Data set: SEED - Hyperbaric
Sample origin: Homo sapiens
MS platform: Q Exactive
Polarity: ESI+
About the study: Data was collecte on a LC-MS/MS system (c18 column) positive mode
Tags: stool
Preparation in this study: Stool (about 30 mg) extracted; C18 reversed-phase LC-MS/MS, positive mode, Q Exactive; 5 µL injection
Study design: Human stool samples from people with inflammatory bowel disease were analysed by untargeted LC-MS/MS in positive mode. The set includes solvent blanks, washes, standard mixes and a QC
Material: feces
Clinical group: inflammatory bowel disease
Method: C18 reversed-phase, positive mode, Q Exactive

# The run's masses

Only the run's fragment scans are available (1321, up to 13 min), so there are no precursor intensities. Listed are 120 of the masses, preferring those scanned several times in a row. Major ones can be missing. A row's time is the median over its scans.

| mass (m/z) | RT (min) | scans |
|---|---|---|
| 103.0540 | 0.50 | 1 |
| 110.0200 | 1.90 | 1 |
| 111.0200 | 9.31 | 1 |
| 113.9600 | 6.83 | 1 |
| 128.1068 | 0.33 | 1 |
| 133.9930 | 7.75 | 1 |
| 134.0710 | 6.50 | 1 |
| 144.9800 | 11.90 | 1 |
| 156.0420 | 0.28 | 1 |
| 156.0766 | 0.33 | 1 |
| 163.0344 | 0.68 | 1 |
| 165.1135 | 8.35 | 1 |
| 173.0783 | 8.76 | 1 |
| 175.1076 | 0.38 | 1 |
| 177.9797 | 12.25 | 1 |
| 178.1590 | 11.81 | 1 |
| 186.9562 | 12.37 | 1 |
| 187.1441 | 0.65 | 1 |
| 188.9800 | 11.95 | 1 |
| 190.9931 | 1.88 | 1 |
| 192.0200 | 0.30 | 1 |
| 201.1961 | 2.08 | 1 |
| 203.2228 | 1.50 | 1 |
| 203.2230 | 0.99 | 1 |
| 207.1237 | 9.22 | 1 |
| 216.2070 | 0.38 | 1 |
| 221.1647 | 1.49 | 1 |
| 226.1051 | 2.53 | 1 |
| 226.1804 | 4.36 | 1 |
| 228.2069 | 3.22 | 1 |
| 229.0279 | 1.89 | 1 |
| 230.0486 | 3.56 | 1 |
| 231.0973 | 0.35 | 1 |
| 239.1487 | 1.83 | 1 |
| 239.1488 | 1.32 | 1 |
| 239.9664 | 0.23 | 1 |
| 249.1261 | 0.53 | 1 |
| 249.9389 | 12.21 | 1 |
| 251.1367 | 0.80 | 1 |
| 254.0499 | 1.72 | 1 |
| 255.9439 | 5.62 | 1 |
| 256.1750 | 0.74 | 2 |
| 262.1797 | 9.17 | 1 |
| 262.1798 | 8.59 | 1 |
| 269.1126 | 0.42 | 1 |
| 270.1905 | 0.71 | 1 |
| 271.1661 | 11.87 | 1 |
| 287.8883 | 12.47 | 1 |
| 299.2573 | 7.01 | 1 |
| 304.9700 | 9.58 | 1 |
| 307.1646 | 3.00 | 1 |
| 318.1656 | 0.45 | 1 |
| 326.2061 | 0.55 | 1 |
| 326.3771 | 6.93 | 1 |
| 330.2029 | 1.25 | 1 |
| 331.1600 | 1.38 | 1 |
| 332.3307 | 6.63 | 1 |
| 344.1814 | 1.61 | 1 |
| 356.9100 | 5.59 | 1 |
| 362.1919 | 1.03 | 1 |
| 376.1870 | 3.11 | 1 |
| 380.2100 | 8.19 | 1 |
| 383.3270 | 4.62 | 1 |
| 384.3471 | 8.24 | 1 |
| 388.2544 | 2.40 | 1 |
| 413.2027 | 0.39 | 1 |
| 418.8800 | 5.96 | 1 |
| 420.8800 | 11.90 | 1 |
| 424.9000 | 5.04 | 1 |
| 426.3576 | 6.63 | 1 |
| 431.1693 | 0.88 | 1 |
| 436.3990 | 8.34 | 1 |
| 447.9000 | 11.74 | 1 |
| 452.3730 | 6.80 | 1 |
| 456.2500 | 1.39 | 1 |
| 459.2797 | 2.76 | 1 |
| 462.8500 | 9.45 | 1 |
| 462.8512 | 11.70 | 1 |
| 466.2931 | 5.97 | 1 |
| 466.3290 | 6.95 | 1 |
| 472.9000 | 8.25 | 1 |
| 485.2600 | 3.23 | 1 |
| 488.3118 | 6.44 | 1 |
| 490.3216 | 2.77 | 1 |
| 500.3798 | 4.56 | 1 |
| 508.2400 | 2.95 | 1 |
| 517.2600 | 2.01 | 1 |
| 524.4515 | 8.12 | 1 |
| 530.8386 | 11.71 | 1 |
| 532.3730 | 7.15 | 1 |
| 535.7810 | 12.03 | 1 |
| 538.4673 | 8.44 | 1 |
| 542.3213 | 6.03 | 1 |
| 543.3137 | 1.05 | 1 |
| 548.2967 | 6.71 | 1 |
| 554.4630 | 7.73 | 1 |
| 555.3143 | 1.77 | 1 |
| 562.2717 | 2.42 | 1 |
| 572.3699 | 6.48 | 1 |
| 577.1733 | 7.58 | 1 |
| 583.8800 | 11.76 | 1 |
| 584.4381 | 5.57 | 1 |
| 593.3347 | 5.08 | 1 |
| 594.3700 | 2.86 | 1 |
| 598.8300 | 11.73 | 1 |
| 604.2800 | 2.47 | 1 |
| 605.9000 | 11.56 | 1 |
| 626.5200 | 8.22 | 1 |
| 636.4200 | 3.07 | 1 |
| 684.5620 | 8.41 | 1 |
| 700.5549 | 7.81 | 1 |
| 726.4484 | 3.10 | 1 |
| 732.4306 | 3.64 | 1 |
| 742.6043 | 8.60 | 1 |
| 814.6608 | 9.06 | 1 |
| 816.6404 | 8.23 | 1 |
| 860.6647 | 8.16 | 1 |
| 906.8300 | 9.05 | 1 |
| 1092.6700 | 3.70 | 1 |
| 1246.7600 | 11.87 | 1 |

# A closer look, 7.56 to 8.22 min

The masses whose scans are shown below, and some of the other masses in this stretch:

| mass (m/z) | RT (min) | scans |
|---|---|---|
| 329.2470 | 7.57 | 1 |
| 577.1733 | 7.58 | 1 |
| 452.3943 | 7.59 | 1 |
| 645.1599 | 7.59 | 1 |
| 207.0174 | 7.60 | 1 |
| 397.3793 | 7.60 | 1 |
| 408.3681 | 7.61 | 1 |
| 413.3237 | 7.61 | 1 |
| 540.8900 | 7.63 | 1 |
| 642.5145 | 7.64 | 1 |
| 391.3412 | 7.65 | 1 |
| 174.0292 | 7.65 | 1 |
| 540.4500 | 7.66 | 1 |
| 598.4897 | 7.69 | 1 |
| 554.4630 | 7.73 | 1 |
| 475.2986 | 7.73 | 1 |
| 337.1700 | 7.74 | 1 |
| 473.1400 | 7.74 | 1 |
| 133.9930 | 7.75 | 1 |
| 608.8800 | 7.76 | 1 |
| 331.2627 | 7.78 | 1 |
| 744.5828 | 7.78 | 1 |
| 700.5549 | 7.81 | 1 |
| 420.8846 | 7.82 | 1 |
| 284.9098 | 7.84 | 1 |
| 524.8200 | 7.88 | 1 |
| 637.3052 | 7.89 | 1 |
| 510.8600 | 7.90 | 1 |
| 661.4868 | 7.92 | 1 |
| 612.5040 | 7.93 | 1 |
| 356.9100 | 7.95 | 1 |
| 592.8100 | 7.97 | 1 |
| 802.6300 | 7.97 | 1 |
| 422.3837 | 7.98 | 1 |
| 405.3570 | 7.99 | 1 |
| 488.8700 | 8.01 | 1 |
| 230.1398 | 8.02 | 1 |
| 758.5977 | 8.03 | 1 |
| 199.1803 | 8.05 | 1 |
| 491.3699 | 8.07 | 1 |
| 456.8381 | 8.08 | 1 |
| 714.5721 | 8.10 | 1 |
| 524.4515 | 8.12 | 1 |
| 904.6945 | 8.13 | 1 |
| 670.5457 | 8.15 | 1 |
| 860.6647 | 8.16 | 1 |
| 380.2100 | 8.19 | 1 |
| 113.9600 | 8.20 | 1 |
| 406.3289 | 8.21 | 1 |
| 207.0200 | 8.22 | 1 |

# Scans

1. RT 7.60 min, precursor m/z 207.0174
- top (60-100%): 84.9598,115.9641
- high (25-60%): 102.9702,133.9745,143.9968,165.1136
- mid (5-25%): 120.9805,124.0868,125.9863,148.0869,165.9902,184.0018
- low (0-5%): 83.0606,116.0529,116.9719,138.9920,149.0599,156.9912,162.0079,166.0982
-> Likely inorganic or metal-containing ion. A better scan would help confirm this. Estimated probability 0.78.

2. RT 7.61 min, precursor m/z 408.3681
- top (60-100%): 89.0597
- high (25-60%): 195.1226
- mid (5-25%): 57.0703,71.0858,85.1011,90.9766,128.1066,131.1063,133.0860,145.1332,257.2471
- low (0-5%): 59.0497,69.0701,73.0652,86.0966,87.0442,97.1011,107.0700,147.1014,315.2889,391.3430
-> [M+NH4]+ of C22H46O5; a weak lead is 2-[2-[2-(2-tetradecoxyethoxy)ethoxy]ethoxy]ethanol, CCCCCCCCCCCCCCOCCOCCOCCOCCO or something close to it. Estimated probability 0.67. Class: Organooxygen compounds.
Fragment ions: m/z 195.1226 C8H19O5+; m/z 131.1063 C7H15O2+; m/z 85.1011 C6H13+; m/z 71.0858 C5H11+; m/z 57.0703 C4H9+

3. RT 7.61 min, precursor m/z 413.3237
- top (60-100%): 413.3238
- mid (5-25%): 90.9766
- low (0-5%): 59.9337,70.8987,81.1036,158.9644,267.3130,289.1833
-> Appears at about the same time as scan 2, and together they fit one molecule, C22H46O5, as [M+NH4]+ there and [M+Na]+ here. The ion is then C22H46NaO5+.

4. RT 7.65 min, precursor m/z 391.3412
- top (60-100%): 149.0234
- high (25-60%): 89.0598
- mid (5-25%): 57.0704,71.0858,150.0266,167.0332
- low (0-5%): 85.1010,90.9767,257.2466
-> Elutes with scan 2, and the two masses fit one molecule, C22H46O5, as [M+NH4]+ there and [M+H]+ here. That would make the ion C22H47O5+.

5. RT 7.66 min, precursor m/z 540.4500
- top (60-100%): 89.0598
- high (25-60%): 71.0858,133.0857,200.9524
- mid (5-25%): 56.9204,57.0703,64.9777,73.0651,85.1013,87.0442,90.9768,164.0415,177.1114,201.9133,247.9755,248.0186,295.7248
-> By mass alone: 133.0857 C6H13O3+, 89.0598 C4H9O2+, 87.0442 C4H7O2+, 85.1013 C6H13+, 73.0651 C4H9O+, 71.0858 C5H11+, 57.0703 C4H9+.

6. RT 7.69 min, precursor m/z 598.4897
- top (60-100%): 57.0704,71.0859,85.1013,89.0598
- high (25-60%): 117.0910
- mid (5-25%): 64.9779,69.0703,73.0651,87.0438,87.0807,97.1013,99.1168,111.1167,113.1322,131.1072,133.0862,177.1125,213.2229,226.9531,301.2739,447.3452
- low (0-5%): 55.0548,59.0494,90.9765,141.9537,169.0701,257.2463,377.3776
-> [M+NH4]+ of C31H64O9; a weak lead is CCCCCCCCCCCCCCCOCCOCCOCCOCCOCCOCCOCCOCCO or something close to it. Estimated probability 0.62. Class: Organooxygen compounds.
Fragment ions: m/z 301.2739 C18H37O3+; m/z 169.0701 C5H13O6+; m/z 131.1072 C7H15O2+; m/z 117.0910 C6H13O2+; m/z 113.1322 C8H17+; m/z 111.1167 C8H15+; m/z 99.1168 C7H15+; m/z 97.1013 C7H13+; m/z 87.0807 C5H11O+; m/z 87.0438 C4H7O2+; m/z 85.1013 C6H13+; m/z 73.0651 C4H9O+; m/z 71.0859 C5H11+; m/z 69.0703 C5H9+; m/z 57.0704 C4H9+

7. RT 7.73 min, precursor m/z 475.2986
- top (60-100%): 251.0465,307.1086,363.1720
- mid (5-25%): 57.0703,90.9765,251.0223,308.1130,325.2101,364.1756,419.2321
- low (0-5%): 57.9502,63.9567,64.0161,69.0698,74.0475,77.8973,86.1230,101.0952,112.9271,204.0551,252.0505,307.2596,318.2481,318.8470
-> [M+H]+ of C28H43O4P; best candidate, uncertain: bis(2,4-ditert-butylphenyl) hydrogen phosphate, CC(C)(C)c1ccc(OP(=O)(O)Oc2ccc(C(C)(C)C)cc2C(C)(C)C)c(C(C)(C)C)c1. Estimated probability 0.56. Class: Organic phosphoric acids and derivatives.
Chance of each structure for C28H43O4P [M+H]+: bis(2,4-ditert-butylphenyl) hydrogen phosphate, CC(C)(C)c1ccc(OP(=O)(O)Oc2ccc(C(C)(C)C)cc2C(C)(C)C)c(C(C)(C)C)c1 0.56; other 0.44
Fragment ions: m/z 363.1720 C20H28O4P+ (C8H16 lost); m/z 307.1086 C16H20O4P+ (C12H24 lost); m/z 251.0465 C12H12O4P+; m/z 57.0703 C4H9+

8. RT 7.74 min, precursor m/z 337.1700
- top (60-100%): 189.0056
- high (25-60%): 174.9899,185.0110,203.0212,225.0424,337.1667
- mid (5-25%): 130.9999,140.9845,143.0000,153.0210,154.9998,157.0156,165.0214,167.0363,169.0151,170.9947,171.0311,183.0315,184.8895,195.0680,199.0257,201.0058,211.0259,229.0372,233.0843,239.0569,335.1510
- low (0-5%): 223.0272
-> Likely nickel adduct ion: NiC15H35O2S+. Estimated probability 0.66.

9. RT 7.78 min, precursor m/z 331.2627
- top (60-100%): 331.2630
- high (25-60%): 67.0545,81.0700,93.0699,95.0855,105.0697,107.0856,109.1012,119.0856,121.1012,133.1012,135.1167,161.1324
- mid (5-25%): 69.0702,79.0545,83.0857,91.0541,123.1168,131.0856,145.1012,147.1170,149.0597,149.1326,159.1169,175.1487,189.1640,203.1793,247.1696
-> Tentatively the lipid FA 22:4;O (C22H36O3, [M+H-H2O]+). Estimated probability 0.84.
Fragment ions: m/z 331.2630 C22H35O2+ (precursor); m/z 247.1696 C16H23O2+ (C6H12 lost); m/z 203.1793 C15H23+ (C7H12O2 lost); m/z 189.1640 C14H21+ (C8H14O2 lost); m/z 175.1487 C13H19+ (C9H16O2 lost); m/z 161.1324 C12H17+ (C10H18O2 lost); m/z 159.1169 C12H15+ (C10H20O2 lost); m/z 149.1326 C11H17+ (C11H18O2 lost); m/z 149.0597 C9H9O2+ (C13H26 lost); m/z 147.1170 C11H15+ (C11H20O2 lost); m/z 145.1012 C11H13+ (C11H22O2 lost); m/z 135.1167 C10H15+ (C12H20O2 lost); m/z 133.1012 C10H13+ (C12H22O2 lost); m/z 131.0856 C10H11+; m/z 123.1168 C9H15+; m/z 121.1012 C9H13+; m/z 119.0856 C9H11+; m/z 109.1012 C8H13+; m/z 107.0856 C8H11+; m/z 105.0697 C8H9+; m/z 95.0855 C7H11+; m/z 93.0699 C7H9+; m/z 91.0541 C7H7+; m/z 83.0857 C6H11+; m/z 81.0700 C6H9+; m/z 79.0545 C6H7+; m/z 69.0702 C5H9+; m/z 67.0545 C5H7+

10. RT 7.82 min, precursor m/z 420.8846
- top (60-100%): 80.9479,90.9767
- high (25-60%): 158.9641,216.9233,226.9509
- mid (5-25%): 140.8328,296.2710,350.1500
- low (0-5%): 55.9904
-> Likely inorganic or metal-containing ion. Estimated probability 0.80.

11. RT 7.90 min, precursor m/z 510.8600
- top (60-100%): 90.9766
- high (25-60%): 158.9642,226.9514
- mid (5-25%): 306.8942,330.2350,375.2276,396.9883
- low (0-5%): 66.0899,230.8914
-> Likely inorganic or metal-containing ion. Estimated probability 0.80.

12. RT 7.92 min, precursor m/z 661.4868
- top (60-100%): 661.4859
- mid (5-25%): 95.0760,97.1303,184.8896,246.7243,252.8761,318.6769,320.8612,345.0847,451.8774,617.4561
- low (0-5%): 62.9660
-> Tentative composition C34H70NaO10+. This ion alone may not settle the call.

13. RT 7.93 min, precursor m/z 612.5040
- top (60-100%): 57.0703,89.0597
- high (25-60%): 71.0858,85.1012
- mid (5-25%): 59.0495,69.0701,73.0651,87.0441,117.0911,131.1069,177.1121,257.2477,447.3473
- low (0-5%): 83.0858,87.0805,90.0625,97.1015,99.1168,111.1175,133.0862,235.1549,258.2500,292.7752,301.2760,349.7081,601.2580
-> [M+NH4]+ of C32H66O9; a weak lead is CCCCCCCCCCCCOCCOCCOCCOCCOCCOCCOCCOCCOCCCC or something close to it. Estimated probability 0.63. Class: Organooxygen compounds.
Fragment ions: m/z 257.2477 C16H33O2+; m/z 131.1069 C7H15O2+; m/z 117.0911 C6H13O2+; m/z 87.0441 C4H7O2+; m/z 85.1012 C6H13+; m/z 73.0651 C4H9O+; m/z 71.0858 C5H11+; m/z 69.0701 C5H9+; m/z 59.0495 C3H7O+; m/z 57.0703 C4H9+

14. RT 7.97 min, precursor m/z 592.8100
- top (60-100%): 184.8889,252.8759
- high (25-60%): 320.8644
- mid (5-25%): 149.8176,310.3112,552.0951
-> Likely inorganic or metal-containing ion. Estimated probability 0.80.

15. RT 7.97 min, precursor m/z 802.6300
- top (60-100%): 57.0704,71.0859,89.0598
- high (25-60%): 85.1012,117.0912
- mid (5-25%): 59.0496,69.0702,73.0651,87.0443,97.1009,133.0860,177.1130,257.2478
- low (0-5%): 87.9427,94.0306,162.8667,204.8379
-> By mass alone: 133.0860 C6H13O3+, 117.0912 C6H13O2+, 97.1009 C7H13+, 89.0598 C4H9O2+, 87.0443 C4H7O2+, 85.1012 C6H13+, 73.0651 C4H9O+, 71.0859 C5H11+, 69.0702 C5H9+, 59.0496 C3H7O+, 57.0704 C4H9+.

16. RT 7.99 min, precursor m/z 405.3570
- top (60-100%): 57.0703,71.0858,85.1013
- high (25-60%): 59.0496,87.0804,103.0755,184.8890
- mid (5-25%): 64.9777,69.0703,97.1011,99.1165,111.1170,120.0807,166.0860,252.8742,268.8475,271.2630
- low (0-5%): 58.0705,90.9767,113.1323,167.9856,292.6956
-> Candidate ion formulas, none certain: C23H49O5+ 0.80. Top candidate: [M+H]+ of C23H48O5. Assuming C23H49O5+: fragments: 271.2630 C17H35O2+, 113.1323 C8H17+, 111.1170 C8H15+, 103.0755 C5H11O2+, 99.1165 C7H15+, 97.1011 C7H13+, 87.0804 C5H11O+, 85.1013 C6H13+, 71.0858 C5H11+, 69.0703 C5H9+, 59.0496 C3H7O+, 57.0703 C4H9+.

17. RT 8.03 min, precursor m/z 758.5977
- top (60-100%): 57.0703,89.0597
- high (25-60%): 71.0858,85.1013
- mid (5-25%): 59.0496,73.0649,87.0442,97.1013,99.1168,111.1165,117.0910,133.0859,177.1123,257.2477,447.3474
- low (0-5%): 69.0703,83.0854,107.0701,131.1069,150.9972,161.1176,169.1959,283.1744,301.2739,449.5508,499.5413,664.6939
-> Ion C39H84NO12+, likely [M+NH4]+ of C39H80O12; structure open. Estimated probability 0.90. Class: Organooxygen compounds.
Chance of each structure for C39H80O12 [M+NH4]+: CCCCCCCCCCCCOCC(C)OCC(C)OCC(C)OCC(C)OCC(C)OCCOCCOCCOCCOCCOCCO 0.49; other 0.51
Fragment ions: m/z 257.2477 C16H33O2+; m/z 177.1123 C8H17O4+; m/z 133.0859 C6H13O3+; m/z 117.0910 C6H13O2+; m/z 111.1165 C8H15+; m/z 99.1168 C7H15+; m/z 97.1013 C7H13+; m/z 89.0597 C4H9O2+; m/z 87.0442 C4H7O2+; m/z 85.1013 C6H13+; m/z 73.0649 C4H9O+; m/z 71.0858 C5H11+; m/z 59.0496 C3H7O+; m/z 57.0703 C4H9+

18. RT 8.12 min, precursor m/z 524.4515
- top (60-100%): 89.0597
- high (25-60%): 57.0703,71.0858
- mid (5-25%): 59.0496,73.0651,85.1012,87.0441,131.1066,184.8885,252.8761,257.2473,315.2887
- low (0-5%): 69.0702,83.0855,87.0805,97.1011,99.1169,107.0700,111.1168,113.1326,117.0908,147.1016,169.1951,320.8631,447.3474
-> Ion C28H62NO7+, likely [M+NH4]+ of C28H58O7; structure open. Estimated probability 0.98. Class: Organooxygen compounds.
Chance of each structure for C28H58O7 [M+NH4]+: CCCCCCCCCCCCOCC(C)OCC(C)OCC(C)OCC(C)OCCOCCO 0.16; other 0.84
Fragment ions: m/z 257.2473 C16H33O2+; m/z 147.1016 C7H15O3+; m/z 131.1066 C7H15O2+; m/z 97.1011 C7H13+; m/z 87.0441 C4H7O2+; m/z 85.1012 C6H13+; m/z 73.0651 C4H9O+; m/z 71.0858 C5H11+; m/z 59.0496 C3H7O+; m/z 57.0703 C4H9+

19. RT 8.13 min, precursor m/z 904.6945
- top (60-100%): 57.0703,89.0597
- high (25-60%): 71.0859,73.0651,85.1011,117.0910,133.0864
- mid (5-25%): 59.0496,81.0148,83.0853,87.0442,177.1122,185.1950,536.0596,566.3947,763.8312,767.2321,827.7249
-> [M+NH4]+ of C46H94O15; a weak lead is CCCCCCCCCCCCCCCCCCOCCOCCOCCOCCOCCOCCOCCOCCOCCOCCOCCOCCOCCOCCO or something close to it. Estimated probability 0.61.
Fragment ions: m/z 177.1122 C8H17O4+; m/z 133.0864 C6H13O3+; m/z 117.0910 C6H13O2+; m/z 89.0597 C4H9O2+; m/z 87.0442 C4H7O2+; m/z 85.1011 C6H13+; m/z 83.0853 C6H11+; m/z 73.0651 C4H9O+; m/z 71.0859 C5H11+; m/z 59.0496 C3H7O+; m/z 57.0703 C4H9+

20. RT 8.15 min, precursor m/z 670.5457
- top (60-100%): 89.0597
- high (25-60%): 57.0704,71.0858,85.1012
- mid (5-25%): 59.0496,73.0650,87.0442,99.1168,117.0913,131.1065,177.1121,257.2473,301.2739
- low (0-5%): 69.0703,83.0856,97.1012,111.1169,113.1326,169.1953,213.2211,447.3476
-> Ion C35H76NO10+, likely [M+NH4]+ of C35H72O10; structure open. Estimated probability 0.97. Class: Organooxygen compounds.
Chance of each structure for C35H72O10 [M+NH4]+: CCCCCCCCCCCCOCC(C)OCC(C)OCC(C)OCC(C)OCC(C)OCCOCCOCCOCCO 0.07; CCCCCCCCCCCCOCCOCCOCCOCCOCCOCCOCCOCCOCCOCCCCC 0.07; CCCCCCCCCCCCOCCOCCOCCOCCOC(C)COC(C)COC(C)COC(C)COC(C)CO 0.05; CCCCCCCCCCCCOCCOCCOCCOCCOCCOCCOCCOCCOCCOCC(C)CC 0.05; other 0.76
Fragment ions: m/z 301.2739 C18H37O3+; m/z 257.2473 C16H33O2+; m/z 213.2211 C14H29O+; m/z 131.1065 C7H15O2+; m/z 117.0913 C6H13O2+; m/z 111.1169 C8H15+; m/z 99.1168 C7H15+; m/z 97.1012 C7H13+; m/z 87.0442 C4H7O2+; m/z 85.1012 C6H13+; m/z 73.0650 C4H9O+; m/z 71.0858 C5H11+; m/z 59.0496 C3H7O+; m/z 57.0704 C4H9+

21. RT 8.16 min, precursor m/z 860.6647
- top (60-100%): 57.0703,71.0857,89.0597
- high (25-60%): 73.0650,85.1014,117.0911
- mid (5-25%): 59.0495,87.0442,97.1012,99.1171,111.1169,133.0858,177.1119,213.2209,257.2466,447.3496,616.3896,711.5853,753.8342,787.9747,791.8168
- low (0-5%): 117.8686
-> Ion C44H94NO14+, likely [M+NH4]+ of C44H90O14; structure open. Estimated probability 0.75.
Fragment ions: m/z 257.2466 C16H33O2+; m/z 213.2209 C14H29O+; m/z 177.1119 C8H17O4+; m/z 133.0858 C6H13O3+; m/z 117.0911 C6H13O2+; m/z 111.1169 C8H15+; m/z 99.1171 C7H15+; m/z 97.1012 C7H13+; m/z 89.0597 C4H9O2+; m/z 87.0442 C4H7O2+; m/z 85.1014 C6H13+; m/z 73.0650 C4H9O+; m/z 71.0857 C5H11+; m/z 59.0495 C3H7O+; m/z 57.0703 C4H9+

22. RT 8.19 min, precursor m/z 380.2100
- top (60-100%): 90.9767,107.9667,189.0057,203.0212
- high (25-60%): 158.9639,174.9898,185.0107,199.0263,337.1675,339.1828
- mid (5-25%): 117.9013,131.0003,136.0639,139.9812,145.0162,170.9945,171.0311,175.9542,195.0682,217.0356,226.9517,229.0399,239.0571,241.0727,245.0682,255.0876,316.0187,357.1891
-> Likely metal adduct ion. Estimated probability 0.57.

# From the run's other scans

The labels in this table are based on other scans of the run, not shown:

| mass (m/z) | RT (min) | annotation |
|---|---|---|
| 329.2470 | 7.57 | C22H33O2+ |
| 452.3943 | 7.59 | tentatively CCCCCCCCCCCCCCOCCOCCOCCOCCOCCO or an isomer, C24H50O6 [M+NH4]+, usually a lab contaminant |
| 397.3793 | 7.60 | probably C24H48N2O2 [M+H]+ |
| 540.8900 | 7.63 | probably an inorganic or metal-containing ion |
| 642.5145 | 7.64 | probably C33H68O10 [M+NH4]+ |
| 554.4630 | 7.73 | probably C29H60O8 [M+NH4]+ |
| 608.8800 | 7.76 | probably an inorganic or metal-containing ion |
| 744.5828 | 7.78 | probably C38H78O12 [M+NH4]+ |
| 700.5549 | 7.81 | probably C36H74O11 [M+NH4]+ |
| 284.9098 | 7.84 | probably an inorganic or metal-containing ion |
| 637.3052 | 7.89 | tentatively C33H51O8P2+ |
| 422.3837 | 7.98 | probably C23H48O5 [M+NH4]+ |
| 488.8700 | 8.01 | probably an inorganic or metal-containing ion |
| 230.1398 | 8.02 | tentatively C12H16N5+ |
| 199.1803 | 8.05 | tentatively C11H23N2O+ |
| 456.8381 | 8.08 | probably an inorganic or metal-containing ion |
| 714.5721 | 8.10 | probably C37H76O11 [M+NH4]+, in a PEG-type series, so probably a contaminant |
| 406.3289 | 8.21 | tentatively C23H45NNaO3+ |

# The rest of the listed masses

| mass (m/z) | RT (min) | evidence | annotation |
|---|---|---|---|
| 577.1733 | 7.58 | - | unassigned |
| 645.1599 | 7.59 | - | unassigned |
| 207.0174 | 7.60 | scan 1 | probably an inorganic or metal-containing ion |
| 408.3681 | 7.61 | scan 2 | tentatively 2-[2-[2-(2-tetradecoxyethoxy)ethoxy]ethoxy]ethanol or an isomer, C22H46O5 [M+NH4]+, usually a lab contaminant |
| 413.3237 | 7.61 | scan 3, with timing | probably [M+Na]+ of the molecule that gives 408.3681 (C22H46O5), usually a lab contaminant |
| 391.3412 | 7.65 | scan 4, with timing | probably [M+H]+ of the molecule that gives 408.3681 (C22H46O5), usually a lab contaminant |
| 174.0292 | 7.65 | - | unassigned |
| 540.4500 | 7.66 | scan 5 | unassigned |
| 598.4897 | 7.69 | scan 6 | tentatively CCCCCCCCCCCCCCCOCCOCCOCCOCCOCCOCCOCCOCCO or an isomer, C31H64O9 [M+NH4]+, usually a lab contaminant |
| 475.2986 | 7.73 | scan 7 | tentatively bis(2,4-ditert-butylphenyl) hydrogen phosphate, C28H43O4P [M+H]+, usually a lab contaminant |
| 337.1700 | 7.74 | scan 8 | probably a nickel adduct ion |
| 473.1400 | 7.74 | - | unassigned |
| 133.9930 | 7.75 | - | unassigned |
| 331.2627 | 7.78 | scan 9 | tentatively FA 22:4;O, C22H36O3 [M+H-H2O]+ |
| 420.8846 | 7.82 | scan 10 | probably an inorganic or metal-containing ion |
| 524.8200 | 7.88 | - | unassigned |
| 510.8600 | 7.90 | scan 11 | probably an inorganic or metal-containing ion |
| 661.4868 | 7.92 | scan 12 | tentatively C34H70NaO10+ |
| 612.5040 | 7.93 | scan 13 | tentatively CCCCCCCCCCCCOCCOCCOCCOCCOCCOCCOCCOCCOCCCC or an isomer, C32H66O9 [M+NH4]+, usually a lab contaminant |
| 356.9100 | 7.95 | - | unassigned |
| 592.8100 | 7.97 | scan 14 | probably an inorganic or metal-containing ion |
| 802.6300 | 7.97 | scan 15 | unassigned |
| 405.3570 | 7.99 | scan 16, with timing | probably [M+H]+ of the molecule that gives 422.3837 (C23H48O5) |
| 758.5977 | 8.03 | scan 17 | probably C39H80O12 [M+NH4]+, in a PEG-type series, so probably a contaminant |
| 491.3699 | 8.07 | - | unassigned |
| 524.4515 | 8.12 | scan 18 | probably C28H58O7 [M+NH4]+, in a PEG-type series, so probably a contaminant |
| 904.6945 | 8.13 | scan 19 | tentatively CCCCCCCCCCCCCCCCCCOCCOCCOCCOCCOCCOCCOCCOCCOCCOCCOCCOCCOCCOCCO or an isomer, C46H94O15 [M+NH4]+, usually a lab contaminant |
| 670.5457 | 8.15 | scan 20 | probably C35H72O10 [M+NH4]+, in a PEG-type series, so probably a contaminant |
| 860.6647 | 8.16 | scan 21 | probably C44H90O14 [M+NH4]+, in a PEG-type series, so probably a contaminant |
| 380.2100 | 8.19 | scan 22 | probably a metal adduct ion |
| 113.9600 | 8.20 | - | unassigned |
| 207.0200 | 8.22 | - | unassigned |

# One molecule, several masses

- At 7.61 min, 3 masses probably come from one molecule, tentatively 2-[2-[2-(2-tetradecoxyethoxy)ethoxy]ethoxy]ethanol or an isomer (C22H46O5), usually a lab contaminant: 408.3681 [M+NH4]+, 391.3412 [M+H]+ and 413.3237 [M+Na]+.
- At 7.98 min, 2 masses probably come from one molecule, C23H48O5: 422.3837 [M+NH4]+ and 405.3570 [M+H]+.